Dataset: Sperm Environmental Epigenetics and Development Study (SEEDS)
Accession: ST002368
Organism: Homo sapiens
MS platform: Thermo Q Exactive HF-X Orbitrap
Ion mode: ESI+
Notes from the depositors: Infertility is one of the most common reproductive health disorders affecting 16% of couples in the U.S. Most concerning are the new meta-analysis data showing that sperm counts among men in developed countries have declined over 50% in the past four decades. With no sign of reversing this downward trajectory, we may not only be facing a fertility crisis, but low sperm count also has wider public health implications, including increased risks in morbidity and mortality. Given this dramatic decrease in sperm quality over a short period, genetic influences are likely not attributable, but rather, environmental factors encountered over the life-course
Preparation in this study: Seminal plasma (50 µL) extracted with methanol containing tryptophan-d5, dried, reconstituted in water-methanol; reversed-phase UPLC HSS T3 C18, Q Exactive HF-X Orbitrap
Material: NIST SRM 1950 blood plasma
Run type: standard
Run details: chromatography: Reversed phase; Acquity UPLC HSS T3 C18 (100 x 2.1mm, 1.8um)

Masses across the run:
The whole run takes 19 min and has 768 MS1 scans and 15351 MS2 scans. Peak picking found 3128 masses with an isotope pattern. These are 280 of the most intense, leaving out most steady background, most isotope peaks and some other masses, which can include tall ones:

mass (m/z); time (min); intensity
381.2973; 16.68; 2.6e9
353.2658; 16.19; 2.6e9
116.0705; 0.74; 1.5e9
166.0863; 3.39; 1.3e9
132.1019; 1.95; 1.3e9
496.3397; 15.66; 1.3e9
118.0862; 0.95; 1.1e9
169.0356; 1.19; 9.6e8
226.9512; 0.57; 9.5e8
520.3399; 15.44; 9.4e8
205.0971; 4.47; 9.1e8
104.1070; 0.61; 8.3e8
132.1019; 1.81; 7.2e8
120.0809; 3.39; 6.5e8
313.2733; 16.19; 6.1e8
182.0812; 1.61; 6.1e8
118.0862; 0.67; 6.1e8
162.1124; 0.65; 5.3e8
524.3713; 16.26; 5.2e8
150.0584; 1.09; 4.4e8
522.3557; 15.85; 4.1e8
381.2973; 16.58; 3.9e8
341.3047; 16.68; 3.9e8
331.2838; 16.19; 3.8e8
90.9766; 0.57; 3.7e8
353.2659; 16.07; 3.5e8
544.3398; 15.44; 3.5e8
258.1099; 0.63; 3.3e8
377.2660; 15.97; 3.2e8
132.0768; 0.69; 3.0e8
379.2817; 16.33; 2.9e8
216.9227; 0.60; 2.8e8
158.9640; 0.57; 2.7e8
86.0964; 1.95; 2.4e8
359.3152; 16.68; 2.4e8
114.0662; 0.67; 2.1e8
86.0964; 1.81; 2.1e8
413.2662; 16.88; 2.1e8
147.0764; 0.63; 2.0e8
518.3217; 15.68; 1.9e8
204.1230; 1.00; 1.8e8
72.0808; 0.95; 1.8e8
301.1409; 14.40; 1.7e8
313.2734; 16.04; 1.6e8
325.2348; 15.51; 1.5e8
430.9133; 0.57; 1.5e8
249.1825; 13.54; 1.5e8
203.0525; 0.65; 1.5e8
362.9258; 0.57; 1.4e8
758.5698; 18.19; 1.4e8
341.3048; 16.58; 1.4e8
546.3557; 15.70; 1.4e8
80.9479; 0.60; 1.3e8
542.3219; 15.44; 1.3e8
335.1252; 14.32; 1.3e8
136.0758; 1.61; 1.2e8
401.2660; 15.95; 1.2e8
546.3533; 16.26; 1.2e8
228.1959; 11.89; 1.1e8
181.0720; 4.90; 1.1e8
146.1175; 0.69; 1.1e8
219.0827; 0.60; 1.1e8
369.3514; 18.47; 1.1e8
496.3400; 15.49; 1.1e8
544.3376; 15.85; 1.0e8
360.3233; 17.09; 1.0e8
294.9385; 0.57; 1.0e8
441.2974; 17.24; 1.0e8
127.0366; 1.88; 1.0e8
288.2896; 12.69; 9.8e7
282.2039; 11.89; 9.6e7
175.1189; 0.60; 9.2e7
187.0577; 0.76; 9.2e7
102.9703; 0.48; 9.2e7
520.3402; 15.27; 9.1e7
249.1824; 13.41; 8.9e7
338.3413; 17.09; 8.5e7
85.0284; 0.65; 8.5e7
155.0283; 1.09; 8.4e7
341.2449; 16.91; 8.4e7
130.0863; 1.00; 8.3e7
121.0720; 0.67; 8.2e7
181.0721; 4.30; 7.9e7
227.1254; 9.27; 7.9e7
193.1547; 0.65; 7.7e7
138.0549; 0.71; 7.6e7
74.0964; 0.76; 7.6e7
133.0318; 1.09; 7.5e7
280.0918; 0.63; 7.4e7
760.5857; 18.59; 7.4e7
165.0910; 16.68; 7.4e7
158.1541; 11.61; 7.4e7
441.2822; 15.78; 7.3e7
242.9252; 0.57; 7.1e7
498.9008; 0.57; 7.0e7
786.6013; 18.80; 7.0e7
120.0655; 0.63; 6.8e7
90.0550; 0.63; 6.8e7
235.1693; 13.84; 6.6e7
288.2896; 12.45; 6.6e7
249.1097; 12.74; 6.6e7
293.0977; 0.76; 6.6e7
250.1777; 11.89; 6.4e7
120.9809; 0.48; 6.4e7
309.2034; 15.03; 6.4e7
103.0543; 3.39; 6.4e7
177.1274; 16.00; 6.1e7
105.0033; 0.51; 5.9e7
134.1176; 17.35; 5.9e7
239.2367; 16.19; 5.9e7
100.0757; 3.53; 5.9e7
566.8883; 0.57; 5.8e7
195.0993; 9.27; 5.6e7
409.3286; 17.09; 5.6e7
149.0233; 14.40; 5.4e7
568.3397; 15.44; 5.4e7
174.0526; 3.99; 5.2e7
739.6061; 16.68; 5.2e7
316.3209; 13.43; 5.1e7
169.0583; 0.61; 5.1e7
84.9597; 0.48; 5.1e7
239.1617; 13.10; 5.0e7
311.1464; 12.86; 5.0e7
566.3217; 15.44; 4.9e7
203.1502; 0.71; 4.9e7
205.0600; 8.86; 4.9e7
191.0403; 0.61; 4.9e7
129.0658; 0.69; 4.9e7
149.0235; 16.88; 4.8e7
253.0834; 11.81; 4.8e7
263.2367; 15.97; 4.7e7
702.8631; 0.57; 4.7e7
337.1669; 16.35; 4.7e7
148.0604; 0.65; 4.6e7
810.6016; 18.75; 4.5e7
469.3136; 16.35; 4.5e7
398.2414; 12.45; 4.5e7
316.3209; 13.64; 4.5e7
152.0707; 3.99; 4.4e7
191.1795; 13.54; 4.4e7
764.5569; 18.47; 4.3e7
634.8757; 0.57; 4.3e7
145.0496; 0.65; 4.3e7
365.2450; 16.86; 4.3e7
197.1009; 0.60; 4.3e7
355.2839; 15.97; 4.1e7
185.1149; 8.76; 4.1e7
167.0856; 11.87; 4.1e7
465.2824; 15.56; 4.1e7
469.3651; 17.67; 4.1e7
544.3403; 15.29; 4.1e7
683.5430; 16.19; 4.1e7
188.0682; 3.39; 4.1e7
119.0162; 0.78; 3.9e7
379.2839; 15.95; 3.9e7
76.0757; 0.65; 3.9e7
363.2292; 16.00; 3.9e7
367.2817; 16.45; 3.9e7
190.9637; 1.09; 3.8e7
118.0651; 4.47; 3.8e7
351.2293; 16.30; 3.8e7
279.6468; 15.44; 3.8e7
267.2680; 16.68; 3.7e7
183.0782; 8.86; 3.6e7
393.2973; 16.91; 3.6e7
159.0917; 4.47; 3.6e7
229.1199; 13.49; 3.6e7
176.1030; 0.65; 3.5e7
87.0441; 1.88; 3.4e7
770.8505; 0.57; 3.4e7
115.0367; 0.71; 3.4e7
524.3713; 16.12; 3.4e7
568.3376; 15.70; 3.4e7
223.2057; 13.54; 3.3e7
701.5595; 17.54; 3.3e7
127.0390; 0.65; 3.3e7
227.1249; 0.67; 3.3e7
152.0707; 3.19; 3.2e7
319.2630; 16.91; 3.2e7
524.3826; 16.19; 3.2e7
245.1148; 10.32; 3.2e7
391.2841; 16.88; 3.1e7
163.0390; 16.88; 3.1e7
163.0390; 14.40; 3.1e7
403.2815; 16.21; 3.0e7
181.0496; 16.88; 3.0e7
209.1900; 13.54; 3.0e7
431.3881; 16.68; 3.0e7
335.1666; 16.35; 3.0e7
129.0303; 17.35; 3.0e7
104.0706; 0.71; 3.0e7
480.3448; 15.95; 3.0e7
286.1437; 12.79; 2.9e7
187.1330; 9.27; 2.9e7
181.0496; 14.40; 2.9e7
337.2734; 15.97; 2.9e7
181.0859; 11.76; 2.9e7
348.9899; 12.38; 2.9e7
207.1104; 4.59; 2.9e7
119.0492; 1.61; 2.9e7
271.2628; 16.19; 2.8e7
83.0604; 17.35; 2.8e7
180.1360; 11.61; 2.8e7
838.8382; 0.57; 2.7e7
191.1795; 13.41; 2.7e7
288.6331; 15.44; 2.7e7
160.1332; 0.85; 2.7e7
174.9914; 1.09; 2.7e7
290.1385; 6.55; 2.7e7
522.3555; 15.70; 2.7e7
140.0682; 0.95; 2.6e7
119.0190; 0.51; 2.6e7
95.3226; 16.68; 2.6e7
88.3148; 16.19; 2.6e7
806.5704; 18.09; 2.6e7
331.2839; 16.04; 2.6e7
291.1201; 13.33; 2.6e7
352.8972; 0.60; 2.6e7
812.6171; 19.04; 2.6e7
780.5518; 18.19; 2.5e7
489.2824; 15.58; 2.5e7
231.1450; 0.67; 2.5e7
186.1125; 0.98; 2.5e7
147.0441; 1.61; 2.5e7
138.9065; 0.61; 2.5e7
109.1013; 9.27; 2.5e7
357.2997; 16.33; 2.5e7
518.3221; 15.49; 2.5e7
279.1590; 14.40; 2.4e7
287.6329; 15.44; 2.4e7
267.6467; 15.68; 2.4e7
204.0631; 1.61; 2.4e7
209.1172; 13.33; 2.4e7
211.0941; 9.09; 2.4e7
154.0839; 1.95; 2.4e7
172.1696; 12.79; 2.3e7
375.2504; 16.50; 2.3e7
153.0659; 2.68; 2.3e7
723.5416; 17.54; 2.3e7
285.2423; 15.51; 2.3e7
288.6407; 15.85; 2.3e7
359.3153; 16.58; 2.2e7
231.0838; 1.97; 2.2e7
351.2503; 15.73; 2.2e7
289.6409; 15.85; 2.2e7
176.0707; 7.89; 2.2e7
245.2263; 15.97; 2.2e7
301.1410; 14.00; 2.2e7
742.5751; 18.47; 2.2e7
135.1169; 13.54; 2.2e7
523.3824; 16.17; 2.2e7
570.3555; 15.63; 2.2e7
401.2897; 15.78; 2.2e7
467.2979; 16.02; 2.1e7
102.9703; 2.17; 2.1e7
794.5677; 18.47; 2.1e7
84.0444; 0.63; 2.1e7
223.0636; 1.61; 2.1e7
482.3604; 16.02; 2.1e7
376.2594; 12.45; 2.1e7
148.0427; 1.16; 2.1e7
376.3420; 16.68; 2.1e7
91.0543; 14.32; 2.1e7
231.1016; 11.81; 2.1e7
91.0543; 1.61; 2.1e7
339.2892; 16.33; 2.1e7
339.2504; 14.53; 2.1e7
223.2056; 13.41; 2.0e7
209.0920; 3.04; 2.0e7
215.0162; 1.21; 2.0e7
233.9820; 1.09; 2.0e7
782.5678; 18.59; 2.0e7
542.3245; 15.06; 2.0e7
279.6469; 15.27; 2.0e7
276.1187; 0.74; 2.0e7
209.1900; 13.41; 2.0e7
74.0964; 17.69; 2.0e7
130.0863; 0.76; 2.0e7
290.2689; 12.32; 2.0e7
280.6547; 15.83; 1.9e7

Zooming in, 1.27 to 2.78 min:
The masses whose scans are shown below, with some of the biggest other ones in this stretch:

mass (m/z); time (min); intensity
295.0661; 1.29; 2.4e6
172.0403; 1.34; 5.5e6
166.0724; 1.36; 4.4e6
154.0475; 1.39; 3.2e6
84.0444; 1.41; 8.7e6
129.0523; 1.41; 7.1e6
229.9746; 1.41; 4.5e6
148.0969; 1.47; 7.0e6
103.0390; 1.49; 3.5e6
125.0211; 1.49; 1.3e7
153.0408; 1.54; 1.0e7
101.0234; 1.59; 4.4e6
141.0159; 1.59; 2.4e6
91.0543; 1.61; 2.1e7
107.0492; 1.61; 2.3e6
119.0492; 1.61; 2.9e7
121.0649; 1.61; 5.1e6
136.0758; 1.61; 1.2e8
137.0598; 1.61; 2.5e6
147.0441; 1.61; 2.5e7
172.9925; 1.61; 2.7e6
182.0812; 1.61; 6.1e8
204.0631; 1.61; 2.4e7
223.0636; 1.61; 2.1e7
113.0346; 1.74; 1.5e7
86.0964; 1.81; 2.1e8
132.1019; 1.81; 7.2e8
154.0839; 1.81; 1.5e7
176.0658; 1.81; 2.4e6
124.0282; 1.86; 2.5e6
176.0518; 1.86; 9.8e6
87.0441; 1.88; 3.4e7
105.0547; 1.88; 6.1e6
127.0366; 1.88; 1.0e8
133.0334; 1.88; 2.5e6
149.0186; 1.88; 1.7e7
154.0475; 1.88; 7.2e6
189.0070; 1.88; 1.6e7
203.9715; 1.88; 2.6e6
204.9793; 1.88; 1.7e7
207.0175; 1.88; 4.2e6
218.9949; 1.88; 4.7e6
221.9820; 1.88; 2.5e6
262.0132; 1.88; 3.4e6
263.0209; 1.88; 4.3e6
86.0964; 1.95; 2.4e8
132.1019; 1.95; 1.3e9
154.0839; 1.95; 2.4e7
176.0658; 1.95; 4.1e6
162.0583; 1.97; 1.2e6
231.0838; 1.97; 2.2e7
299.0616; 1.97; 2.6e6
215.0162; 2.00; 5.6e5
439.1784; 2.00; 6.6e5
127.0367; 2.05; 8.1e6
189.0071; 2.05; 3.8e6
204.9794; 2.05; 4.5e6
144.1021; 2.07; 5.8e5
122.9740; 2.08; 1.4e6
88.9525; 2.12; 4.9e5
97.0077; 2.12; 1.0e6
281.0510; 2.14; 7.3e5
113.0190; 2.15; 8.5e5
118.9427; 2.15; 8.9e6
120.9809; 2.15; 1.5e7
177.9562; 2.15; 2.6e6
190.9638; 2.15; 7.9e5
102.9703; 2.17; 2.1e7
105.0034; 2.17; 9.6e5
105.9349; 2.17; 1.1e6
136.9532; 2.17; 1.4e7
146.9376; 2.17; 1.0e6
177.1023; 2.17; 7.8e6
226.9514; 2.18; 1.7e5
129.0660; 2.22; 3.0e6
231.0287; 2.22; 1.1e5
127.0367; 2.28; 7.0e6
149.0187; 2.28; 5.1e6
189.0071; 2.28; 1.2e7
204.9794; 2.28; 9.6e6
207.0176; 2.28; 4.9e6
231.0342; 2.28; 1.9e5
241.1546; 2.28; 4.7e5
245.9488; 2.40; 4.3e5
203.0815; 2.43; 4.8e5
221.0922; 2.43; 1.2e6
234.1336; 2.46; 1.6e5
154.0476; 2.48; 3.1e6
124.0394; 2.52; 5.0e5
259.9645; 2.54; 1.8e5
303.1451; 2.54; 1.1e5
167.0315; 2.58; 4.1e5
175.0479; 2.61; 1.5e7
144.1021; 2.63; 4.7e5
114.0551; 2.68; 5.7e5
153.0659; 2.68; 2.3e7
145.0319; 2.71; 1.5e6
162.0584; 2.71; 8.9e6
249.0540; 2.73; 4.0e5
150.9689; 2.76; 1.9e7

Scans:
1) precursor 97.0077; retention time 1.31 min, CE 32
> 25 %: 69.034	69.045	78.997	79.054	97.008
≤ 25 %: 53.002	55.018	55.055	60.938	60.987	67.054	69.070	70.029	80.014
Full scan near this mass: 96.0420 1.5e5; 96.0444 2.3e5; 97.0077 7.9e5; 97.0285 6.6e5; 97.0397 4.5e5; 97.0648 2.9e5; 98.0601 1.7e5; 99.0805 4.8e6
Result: Neutral losses: H2O to 78.997, 2 H2O to 60.987. The spectrum may be mixed.

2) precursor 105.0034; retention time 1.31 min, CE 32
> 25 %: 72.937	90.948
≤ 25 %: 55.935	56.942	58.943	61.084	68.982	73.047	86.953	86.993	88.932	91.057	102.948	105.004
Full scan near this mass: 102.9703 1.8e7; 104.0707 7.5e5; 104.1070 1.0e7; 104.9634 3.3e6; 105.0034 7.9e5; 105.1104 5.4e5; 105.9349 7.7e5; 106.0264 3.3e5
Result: Likely inorganic or metal-containing ion. Confidence 0.80. The spectrum may be mixed.

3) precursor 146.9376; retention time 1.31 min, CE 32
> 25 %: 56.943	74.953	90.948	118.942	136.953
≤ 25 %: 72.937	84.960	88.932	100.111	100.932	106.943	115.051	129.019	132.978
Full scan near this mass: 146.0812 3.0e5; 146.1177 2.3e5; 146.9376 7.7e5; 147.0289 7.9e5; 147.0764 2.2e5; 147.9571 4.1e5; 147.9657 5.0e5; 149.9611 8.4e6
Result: Likely inorganic or metal-containing ion. Confidence 0.80. The spectrum may be mixed.

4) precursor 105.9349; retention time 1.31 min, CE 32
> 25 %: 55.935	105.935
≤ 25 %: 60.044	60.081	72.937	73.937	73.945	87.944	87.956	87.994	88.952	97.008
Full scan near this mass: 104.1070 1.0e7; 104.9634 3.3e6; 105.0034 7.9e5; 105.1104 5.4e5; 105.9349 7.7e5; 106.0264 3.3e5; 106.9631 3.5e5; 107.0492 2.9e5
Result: Likely inorganic or metal-containing ion. Confidence 0.80.

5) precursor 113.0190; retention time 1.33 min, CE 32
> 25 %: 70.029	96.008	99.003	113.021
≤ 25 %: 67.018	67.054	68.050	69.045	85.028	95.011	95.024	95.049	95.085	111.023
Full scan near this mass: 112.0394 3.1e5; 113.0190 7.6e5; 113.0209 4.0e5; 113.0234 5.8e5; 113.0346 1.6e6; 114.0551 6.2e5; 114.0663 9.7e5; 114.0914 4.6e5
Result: No annotation. The spectrum may be mixed.

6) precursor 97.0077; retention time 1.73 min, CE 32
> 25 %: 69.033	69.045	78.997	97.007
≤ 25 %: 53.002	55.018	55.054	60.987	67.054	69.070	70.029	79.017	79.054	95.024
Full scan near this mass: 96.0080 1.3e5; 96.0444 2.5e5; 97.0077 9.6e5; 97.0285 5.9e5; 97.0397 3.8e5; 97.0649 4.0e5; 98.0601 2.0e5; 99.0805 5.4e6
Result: Neutral losses: H2O to 78.997, 2 H2O to 60.987. The spectrum may be mixed.

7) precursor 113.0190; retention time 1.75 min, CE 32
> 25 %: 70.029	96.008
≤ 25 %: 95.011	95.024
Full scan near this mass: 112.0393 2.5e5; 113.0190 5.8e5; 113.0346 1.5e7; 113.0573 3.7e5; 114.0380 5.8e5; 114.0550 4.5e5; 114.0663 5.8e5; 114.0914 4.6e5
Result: Not annotated. The spectrum may be mixed.

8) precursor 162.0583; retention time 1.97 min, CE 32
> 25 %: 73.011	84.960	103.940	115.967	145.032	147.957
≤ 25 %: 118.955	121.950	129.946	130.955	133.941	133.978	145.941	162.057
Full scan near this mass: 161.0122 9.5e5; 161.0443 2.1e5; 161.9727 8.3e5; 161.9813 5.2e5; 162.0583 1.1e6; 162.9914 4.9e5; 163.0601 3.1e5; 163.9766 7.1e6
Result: Neutral losses: NH3 to 145.032. The spectrum may be mixed.

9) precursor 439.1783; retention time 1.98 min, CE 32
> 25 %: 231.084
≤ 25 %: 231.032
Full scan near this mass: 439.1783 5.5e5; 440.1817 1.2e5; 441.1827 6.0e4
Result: Candidate ion formulas, none certain: C22H31O7S+, score 0.79. The first would be C22H30O7S as [M+H]+.

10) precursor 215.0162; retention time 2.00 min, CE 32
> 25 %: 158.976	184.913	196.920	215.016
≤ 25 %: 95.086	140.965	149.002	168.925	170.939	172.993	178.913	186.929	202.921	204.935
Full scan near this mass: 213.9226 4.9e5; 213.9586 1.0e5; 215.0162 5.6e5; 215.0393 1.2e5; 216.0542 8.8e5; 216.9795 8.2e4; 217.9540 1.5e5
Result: Likely inorganic or metal-containing ion. This scan alone may not settle the call. Confidence 0.78.

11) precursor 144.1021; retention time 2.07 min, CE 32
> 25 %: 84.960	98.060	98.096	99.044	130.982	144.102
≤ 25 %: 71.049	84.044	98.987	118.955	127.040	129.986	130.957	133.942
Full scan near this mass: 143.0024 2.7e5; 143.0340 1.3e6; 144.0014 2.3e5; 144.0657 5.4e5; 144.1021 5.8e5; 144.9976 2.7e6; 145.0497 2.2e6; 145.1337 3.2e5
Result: Ion formula C7H14NO2+; adduct and structure open. Confidence 0.98.
Peaks:
71.049: C4H7O+
84.044: C4H6NO+
98.060: C5H8NO+
98.096: C6H12N+
99.044: C5H7O2+
144.102: precursor

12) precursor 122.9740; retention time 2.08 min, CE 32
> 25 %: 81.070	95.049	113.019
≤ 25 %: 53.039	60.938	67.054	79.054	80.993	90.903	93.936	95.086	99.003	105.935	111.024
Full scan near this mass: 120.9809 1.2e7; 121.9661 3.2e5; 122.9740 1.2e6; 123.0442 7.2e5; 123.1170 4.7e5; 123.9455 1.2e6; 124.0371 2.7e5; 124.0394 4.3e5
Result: No annotation. The spectrum may be mixed.

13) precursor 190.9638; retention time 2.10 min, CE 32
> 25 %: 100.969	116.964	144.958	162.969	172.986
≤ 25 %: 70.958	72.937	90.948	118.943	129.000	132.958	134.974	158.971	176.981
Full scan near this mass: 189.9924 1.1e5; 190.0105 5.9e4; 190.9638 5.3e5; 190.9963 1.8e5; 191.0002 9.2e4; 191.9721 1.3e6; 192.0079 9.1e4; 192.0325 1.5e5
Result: Likely inorganic or metal-containing ion. Confidence 0.80.

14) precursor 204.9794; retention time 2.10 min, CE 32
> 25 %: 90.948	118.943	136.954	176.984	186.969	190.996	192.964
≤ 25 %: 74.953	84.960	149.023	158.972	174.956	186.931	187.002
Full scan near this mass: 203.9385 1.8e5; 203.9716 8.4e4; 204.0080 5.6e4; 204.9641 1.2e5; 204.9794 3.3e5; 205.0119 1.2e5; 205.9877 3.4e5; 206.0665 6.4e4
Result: Likely inorganic or metal-containing ion. Confidence 0.80. The spectrum may be mixed.

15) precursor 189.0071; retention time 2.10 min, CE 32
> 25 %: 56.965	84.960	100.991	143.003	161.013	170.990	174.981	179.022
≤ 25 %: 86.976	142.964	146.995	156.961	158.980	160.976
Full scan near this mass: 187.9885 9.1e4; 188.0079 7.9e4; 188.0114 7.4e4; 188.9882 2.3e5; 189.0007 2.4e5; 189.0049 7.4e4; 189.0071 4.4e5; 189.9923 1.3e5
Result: Probably not a sample metabolite as such: calcium adduct ion, CaC5H9O5+. This scan alone may not settle the call. Confidence 0.86. The spectrum may be mixed.

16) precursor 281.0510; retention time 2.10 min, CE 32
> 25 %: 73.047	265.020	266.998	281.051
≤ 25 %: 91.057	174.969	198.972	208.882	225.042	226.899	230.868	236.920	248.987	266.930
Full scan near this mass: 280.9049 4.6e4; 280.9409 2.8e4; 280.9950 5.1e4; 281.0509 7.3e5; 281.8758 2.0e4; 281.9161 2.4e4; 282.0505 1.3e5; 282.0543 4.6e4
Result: Likely siloxane background ion. Confidence 0.95.

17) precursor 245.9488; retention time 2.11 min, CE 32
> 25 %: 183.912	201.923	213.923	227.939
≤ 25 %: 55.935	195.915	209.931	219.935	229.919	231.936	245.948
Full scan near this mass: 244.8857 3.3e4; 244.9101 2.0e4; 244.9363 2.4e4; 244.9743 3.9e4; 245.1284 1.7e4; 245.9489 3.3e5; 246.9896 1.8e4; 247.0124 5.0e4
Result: Likely inorganic or metal-containing ion. Confidence 0.80.

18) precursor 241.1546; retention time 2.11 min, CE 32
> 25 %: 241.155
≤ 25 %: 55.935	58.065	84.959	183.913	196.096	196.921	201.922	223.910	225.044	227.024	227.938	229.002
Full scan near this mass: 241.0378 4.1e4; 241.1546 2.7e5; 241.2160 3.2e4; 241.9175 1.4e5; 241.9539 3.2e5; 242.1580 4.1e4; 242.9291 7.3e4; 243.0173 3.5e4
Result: Ion formula probably C12H21N2O3+. This scan alone may not settle the call.

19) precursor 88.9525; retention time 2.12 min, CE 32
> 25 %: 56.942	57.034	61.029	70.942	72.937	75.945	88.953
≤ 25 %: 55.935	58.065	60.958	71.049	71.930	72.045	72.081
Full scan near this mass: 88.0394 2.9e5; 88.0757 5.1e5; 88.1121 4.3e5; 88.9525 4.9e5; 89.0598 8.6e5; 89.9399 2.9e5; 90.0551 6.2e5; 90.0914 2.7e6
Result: Neutral losses: H2O to 70.942. The spectrum may be mixed.

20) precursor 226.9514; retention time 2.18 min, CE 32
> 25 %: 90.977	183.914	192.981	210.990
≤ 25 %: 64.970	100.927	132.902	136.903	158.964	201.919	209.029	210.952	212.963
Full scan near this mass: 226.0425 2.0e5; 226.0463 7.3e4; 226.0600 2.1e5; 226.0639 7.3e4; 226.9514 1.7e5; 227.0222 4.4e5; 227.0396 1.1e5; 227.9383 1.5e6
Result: Likely salt cluster ion. Confidence 0.80. The spectrum may be mixed.

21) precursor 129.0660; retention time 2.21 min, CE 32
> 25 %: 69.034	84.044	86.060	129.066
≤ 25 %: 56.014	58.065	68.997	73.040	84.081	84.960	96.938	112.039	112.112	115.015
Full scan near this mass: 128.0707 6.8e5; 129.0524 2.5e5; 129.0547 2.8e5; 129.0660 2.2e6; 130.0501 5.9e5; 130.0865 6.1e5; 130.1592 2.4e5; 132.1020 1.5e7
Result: Putatively 5,6-dihydro thymine (C5H8N2O2, [M+H]+): CC1CNC(=O)NC1=O.
Peaks:
56.014: C2H2NO+
58.065: C3H8N+
69.034: C4H5O+
73.040: C2H5N2O+
84.044: C4H6NO+
86.060: C4H8NO+
112.039: C5H6NO2+
129.066: precursor

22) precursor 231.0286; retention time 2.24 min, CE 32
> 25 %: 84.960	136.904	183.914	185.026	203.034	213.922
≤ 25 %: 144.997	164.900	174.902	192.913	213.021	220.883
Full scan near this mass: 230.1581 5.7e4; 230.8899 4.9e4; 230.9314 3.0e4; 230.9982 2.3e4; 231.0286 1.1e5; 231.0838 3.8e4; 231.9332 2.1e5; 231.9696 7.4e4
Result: Likely inorganic or metal-containing ion. Confidence 0.65. The spectrum may be mixed.

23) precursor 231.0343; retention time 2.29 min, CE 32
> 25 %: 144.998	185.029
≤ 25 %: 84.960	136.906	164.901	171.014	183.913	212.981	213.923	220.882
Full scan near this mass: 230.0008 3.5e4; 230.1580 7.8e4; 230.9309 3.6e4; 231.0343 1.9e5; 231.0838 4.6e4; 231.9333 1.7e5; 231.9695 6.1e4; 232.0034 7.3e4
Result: Neutral losses: CH2O2 to 185.029, C2H4O2 to 171.014.

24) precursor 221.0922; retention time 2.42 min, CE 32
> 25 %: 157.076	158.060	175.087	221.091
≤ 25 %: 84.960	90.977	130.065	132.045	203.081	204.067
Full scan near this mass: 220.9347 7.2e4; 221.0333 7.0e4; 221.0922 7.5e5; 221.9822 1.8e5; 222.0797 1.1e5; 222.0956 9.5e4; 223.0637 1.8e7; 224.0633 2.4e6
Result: Likely formula C11H12N2O3 ([M+H]+, ion C11H13N2O3+). Confidence 0.95. Likely class: Indoles and derivatives.
Possible structures for C11H12N2O3 [M+H]+ (probability):
Oxindolylalanine, NC(CC1C(=O)Nc2ccccc21)C(=O)O: 0.45
O=C(O)C1CC2c3ccccc3NOC2N1: 0.04
2-(3-amino-2-oxo-3,4-dihydro-1H-quinolin-4-yl)acetic acid, NC1C(=O)Nc2ccccc2C1CC(=O)O: 0.04
O=C(O)C1CC2(O)c3ccccc3NC2N1: 0.03
not listed: 0.44
Peaks:
130.065: C9H8N+
132.045: C8H6NO+
157.076: C10H9N2+
158.060: C10H8NO+
175.087: C10H11N2O+
203.081: C11H11N2O2+
221.091: precursor

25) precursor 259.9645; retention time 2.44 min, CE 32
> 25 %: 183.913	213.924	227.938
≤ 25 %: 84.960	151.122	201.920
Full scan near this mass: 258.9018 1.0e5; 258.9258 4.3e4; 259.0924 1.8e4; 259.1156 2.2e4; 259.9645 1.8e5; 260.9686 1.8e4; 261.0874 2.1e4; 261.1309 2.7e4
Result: Likely inorganic or metal-containing ion. Confidence 0.80.

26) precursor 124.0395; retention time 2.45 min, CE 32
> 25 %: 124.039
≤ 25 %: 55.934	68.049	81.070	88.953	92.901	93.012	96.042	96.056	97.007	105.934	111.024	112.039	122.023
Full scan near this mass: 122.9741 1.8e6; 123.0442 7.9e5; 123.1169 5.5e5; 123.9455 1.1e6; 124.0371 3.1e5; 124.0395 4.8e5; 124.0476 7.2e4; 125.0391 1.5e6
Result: Ion formula probably C6H6NO2+. This spectrum alone may not be enough to confirm it. The spectrum may be mixed.

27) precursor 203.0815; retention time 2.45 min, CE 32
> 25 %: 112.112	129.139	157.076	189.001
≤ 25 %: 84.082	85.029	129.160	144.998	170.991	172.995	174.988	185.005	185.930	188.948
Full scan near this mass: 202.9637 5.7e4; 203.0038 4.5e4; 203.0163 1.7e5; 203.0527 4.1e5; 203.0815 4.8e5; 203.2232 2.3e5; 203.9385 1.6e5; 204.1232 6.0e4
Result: Neutral losses: CH2O2 to 157.076. Low-mass fragments fit 157.076 C10H9N2+, 85.029 C4H5O2+. The spectrum may be mixed.

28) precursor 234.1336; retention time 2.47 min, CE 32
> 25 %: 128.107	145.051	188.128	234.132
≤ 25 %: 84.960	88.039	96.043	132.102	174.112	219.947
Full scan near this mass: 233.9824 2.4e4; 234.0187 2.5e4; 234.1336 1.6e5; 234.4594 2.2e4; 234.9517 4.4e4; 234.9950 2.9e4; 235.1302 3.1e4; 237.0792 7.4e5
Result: Likely formula C10H19NO5 ([M+H]+, ion C10H20NO5+). Confidence 0.75.
Possible structures for C10H19NO5 [M+H]+ (probability):
CC(C)CC(NC(C(=O)O)C(C)O)C(=O)O: 0.21
not listed: 0.79
Peaks:
88.039: C3H6NO2+
128.107: C7H14NO+
132.102: C6H14NO2+
174.112: C8H16NO3+
188.128: C9H18NO3+
234.132: precursor

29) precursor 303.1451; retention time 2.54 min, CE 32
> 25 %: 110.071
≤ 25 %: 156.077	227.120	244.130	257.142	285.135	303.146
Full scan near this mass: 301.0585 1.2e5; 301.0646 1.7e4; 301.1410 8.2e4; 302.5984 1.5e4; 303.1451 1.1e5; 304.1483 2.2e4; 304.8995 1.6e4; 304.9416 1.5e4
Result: Likely formula C15H18N4O3 ([M+H]+, ion C15H19N4O3+). Confidence 0.98. Likely class: Carboxylic acids and derivatives.
Possible structures for C15H18N4O3 [M+H]+ (probability):
Histidinyl-Phenylalanine, NC(Cc1cnc[nH]1)C(=O)NC(Cc1ccccc1)C(=O)O: 0.19
Phe-his, NC(Cc1ccccc1)C(=O)NC(Cc1cnc[nH]1)C(=O)O: 0.04
not listed: 0.77
Peaks:
110.071: C5H8N3+
156.077: C6H10N3O2+
285.135: C15H17N4O2+
303.146: precursor

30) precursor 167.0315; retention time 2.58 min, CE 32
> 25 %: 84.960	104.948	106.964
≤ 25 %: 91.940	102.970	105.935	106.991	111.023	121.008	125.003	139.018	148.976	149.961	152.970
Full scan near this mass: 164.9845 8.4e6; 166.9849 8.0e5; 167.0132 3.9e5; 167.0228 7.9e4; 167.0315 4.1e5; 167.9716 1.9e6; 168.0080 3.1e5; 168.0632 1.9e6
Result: Ion formula probably C6H8NaO4+. Another ion of the same compound would help confirm this. Some main peaks are unassigned, so the spectrum may be mixed. The spectrum may be mixed.

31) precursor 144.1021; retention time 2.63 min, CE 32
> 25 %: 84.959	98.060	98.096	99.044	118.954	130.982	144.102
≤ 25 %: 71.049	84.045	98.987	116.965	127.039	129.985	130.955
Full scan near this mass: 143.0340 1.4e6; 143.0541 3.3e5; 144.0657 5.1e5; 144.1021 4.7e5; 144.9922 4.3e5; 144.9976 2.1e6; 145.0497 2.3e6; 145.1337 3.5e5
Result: Ion formula C7H14NO2+; adduct and structure open. The spectrum may be mixed.

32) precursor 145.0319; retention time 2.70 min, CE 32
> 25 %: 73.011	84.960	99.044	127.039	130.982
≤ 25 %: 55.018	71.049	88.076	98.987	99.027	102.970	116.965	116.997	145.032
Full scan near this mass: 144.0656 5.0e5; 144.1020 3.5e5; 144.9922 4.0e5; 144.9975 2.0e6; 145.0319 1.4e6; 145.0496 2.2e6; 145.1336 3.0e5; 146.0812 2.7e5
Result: Ion formula C6H9O2S+; adduct and structure open. Another ion of the same compound would help confirm this. Confidence 0.98.
Peaks:
55.018: C3H3O+
71.049: C4H7O+
73.011: C3H5S+
99.027: C5H7S+
99.044: C5H7O2+
145.032: precursor

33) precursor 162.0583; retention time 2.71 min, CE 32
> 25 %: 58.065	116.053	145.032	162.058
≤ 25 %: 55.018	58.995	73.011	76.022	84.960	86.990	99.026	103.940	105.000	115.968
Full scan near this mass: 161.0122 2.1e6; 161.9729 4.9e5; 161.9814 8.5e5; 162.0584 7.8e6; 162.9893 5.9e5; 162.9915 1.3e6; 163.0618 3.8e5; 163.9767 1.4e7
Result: Ion formula C6H12NO2S+; adduct and structure open. Confidence 1.00. Likely class: Carboxylic acids and derivatives.
Peaks:
55.018: C3H3O+
58.065: C3H8N+
58.995: C2H3S+
73.011: C3H5S+
76.022: C2H6NS+
86.990: C3H3OS+
99.026: C5H7S+
105.000: C3H5O2S+
116.053: C5H10NS+
145.032: C6H9O2S+
162.058: precursor

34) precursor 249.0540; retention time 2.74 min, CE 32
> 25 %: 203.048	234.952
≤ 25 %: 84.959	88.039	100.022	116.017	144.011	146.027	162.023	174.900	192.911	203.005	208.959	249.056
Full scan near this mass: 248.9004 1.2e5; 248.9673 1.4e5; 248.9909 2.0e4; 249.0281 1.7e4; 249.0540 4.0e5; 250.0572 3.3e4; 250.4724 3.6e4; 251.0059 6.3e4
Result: Likely formula C8H12N2O5S ([M+H]+, ion C8H13N2O5S+). Confidence 0.96. Likely class: Carboxylic acids and derivatives.
Possible structures for C8H12N2O5S [M+H]+ (probability):
O=C(O)CNC(=O)C1CSCC(C(=O)O)N1 (in silico): 0.08
CC1(C(=O)O)NC(C(=O)NCC(=O)O)CS1 (in silico): 0.07
not listed: 0.85
Peaks:
88.039: C3H6NO2+
100.022: C4H6NS+
116.017: C4H6NOS+
144.011: C5H6NO2S+
146.027: C5H8NO2S+
162.023: C5H8NO3S+
203.048: C7H11N2O3S+
249.056: precursor

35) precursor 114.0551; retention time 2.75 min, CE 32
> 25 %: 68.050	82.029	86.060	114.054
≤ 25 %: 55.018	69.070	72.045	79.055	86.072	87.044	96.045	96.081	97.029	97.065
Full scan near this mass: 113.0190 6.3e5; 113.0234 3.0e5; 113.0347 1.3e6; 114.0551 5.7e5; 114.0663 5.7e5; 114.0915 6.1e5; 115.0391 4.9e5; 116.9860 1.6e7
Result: Likely formula C5H7NO2 ([M+H]+, ion C5H8NO2+). Confidence 0.95.
Possible structures for C5H7NO2 [M+H]+ (probability):
N-Methylsuccinimide, CN1C(=O)CCC1=O: 0.12
not listed: 0.88
Peaks:
55.018: C3H3O+
68.050: C4H6N+
72.045: C3H6NO+
82.029: C4H4NO+
86.060: C4H8NO+
87.044: C4H7O2+
96.045: C5H6NO+
97.029: C5H5O2+
114.054: precursor

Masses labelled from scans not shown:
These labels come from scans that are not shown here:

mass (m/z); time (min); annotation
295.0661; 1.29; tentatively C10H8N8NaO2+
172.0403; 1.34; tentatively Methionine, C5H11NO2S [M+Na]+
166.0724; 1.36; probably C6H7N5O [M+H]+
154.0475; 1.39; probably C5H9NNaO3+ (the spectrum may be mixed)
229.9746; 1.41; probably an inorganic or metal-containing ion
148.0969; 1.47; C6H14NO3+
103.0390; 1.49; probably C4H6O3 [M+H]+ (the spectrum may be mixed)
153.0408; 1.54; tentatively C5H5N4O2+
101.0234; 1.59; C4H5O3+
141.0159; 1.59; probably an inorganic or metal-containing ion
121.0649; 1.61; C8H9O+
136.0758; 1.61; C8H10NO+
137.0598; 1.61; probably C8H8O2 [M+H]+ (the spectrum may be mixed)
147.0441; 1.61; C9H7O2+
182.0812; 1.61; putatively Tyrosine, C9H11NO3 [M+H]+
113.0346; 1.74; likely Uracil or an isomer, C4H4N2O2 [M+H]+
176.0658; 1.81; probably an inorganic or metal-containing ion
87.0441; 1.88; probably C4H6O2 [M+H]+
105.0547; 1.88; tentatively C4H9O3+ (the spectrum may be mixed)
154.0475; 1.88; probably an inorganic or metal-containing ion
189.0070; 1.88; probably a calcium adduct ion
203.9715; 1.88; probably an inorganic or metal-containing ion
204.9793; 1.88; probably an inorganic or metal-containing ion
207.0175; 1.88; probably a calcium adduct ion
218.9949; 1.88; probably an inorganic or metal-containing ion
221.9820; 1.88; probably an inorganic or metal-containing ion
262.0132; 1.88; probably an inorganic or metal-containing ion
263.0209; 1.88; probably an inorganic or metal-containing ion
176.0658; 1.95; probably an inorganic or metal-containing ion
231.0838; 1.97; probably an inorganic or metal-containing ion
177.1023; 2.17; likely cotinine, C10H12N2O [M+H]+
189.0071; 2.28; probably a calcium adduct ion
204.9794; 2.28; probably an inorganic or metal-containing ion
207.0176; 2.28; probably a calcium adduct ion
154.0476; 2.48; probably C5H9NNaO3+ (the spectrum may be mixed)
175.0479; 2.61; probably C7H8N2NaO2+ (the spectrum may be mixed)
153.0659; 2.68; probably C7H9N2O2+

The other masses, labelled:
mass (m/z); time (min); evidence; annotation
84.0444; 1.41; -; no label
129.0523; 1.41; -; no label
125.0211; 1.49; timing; probably [M+Na]+ of the molecule that gives 103.0390 (C4H6O3)
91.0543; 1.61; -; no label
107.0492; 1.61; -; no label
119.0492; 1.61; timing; probably [M+H-H2O]+ of the molecule that gives 137.0598 (C8H8O2)
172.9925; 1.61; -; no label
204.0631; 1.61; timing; probably [M+Na]+ of the molecule that gives 182.0812 (putatively Tyrosine)
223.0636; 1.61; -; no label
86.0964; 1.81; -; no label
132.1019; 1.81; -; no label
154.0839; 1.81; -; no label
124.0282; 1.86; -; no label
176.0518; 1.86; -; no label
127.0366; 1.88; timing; probably [M+Na]+ of the molecule that gives 105.0547 (tentatively C4H8O3)
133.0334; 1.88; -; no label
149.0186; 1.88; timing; probably [M+2Na-H]+ of the molecule that gives 105.0547 (tentatively C4H8O3)
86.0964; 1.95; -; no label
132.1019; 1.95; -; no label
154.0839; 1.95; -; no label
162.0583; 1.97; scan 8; no label
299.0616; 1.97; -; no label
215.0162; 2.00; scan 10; probably an inorganic or metal-containing ion
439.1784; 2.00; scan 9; no label
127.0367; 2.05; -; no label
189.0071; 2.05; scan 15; probably a calcium adduct ion
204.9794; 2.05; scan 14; probably an inorganic or metal-containing ion
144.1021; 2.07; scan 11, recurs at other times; C7H14NO2+ (perhaps background, or a peak's tail)
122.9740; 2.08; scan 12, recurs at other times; no label (perhaps background, or a peak's tail)
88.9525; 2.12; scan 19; no label
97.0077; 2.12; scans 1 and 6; no label
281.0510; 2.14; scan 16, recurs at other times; probably a siloxane background ion (perhaps background, or a peak's tail)
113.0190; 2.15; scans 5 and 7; no label
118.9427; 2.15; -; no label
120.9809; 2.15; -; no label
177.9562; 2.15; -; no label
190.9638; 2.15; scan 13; probably an inorganic or metal-containing ion
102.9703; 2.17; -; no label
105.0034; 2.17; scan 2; probably an inorganic or metal-containing ion
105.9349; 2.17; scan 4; probably an inorganic or metal-containing ion
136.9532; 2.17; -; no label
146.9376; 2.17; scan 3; probably an inorganic or metal-containing ion
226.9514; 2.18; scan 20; probably a salt cluster ion
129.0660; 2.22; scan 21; putatively 5,6-dihydro thymine, C5H8N2O2 [M+H]+
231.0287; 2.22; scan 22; probably an inorganic or metal-containing ion
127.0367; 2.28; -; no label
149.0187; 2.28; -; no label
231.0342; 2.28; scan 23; no label
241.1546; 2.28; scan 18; tentatively C12H21N2O3+
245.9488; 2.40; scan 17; probably an inorganic or metal-containing ion
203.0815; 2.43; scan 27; no label
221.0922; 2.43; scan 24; probably C11H12N2O3 [M+H]+
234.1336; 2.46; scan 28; probably C10H19NO5 [M+H]+
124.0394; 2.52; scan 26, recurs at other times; tentatively C6H6NO2+ (the spectrum may be mixed) (perhaps background, or a peak's tail)
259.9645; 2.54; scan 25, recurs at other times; probably an inorganic or metal-containing ion (perhaps background, or a peak's tail)
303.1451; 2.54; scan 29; probably C15H18N4O3 [M+H]+
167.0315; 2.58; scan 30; tentatively C6H8NaO4+ (the spectrum may be mixed)
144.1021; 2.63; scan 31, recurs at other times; probably C7H14NO2+ (the spectrum may be mixed) (perhaps background, or a peak's tail)
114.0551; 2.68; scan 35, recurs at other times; probably C5H7NO2 [M+H]+ (perhaps background, or a peak's tail)
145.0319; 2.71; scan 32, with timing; C6H9O2S+, probably an in-source fragment of the molecule that gives 162.0584 (C6H12NO2S+)
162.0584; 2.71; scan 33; C6H12NO2S+
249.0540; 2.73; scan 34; probably C8H12N2O5S [M+H]+
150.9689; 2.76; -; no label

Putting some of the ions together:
- At 1.49 min, 2 masses probably come from one molecule, C4H6O3: 103.0390 [M+H]+ and 125.0211 [M+Na]+.
- At 1.61 min, 2 masses probably come from one molecule, putatively Tyrosine (C9H11NO3): 182.0812 [M+H]+ and 204.0631 [M+Na]+.
- At 1.61 min, 2 masses probably come from one molecule, C8H8O2: 137.0598 [M+H]+ and 119.0492 [M+H-H2O]+.
- At 1.88 min, 3 masses probably come from one molecule, C4H8O3: 105.0547 [M+H]+, 127.0366 [M+Na]+ and 149.0186 [M+2Na-H]+.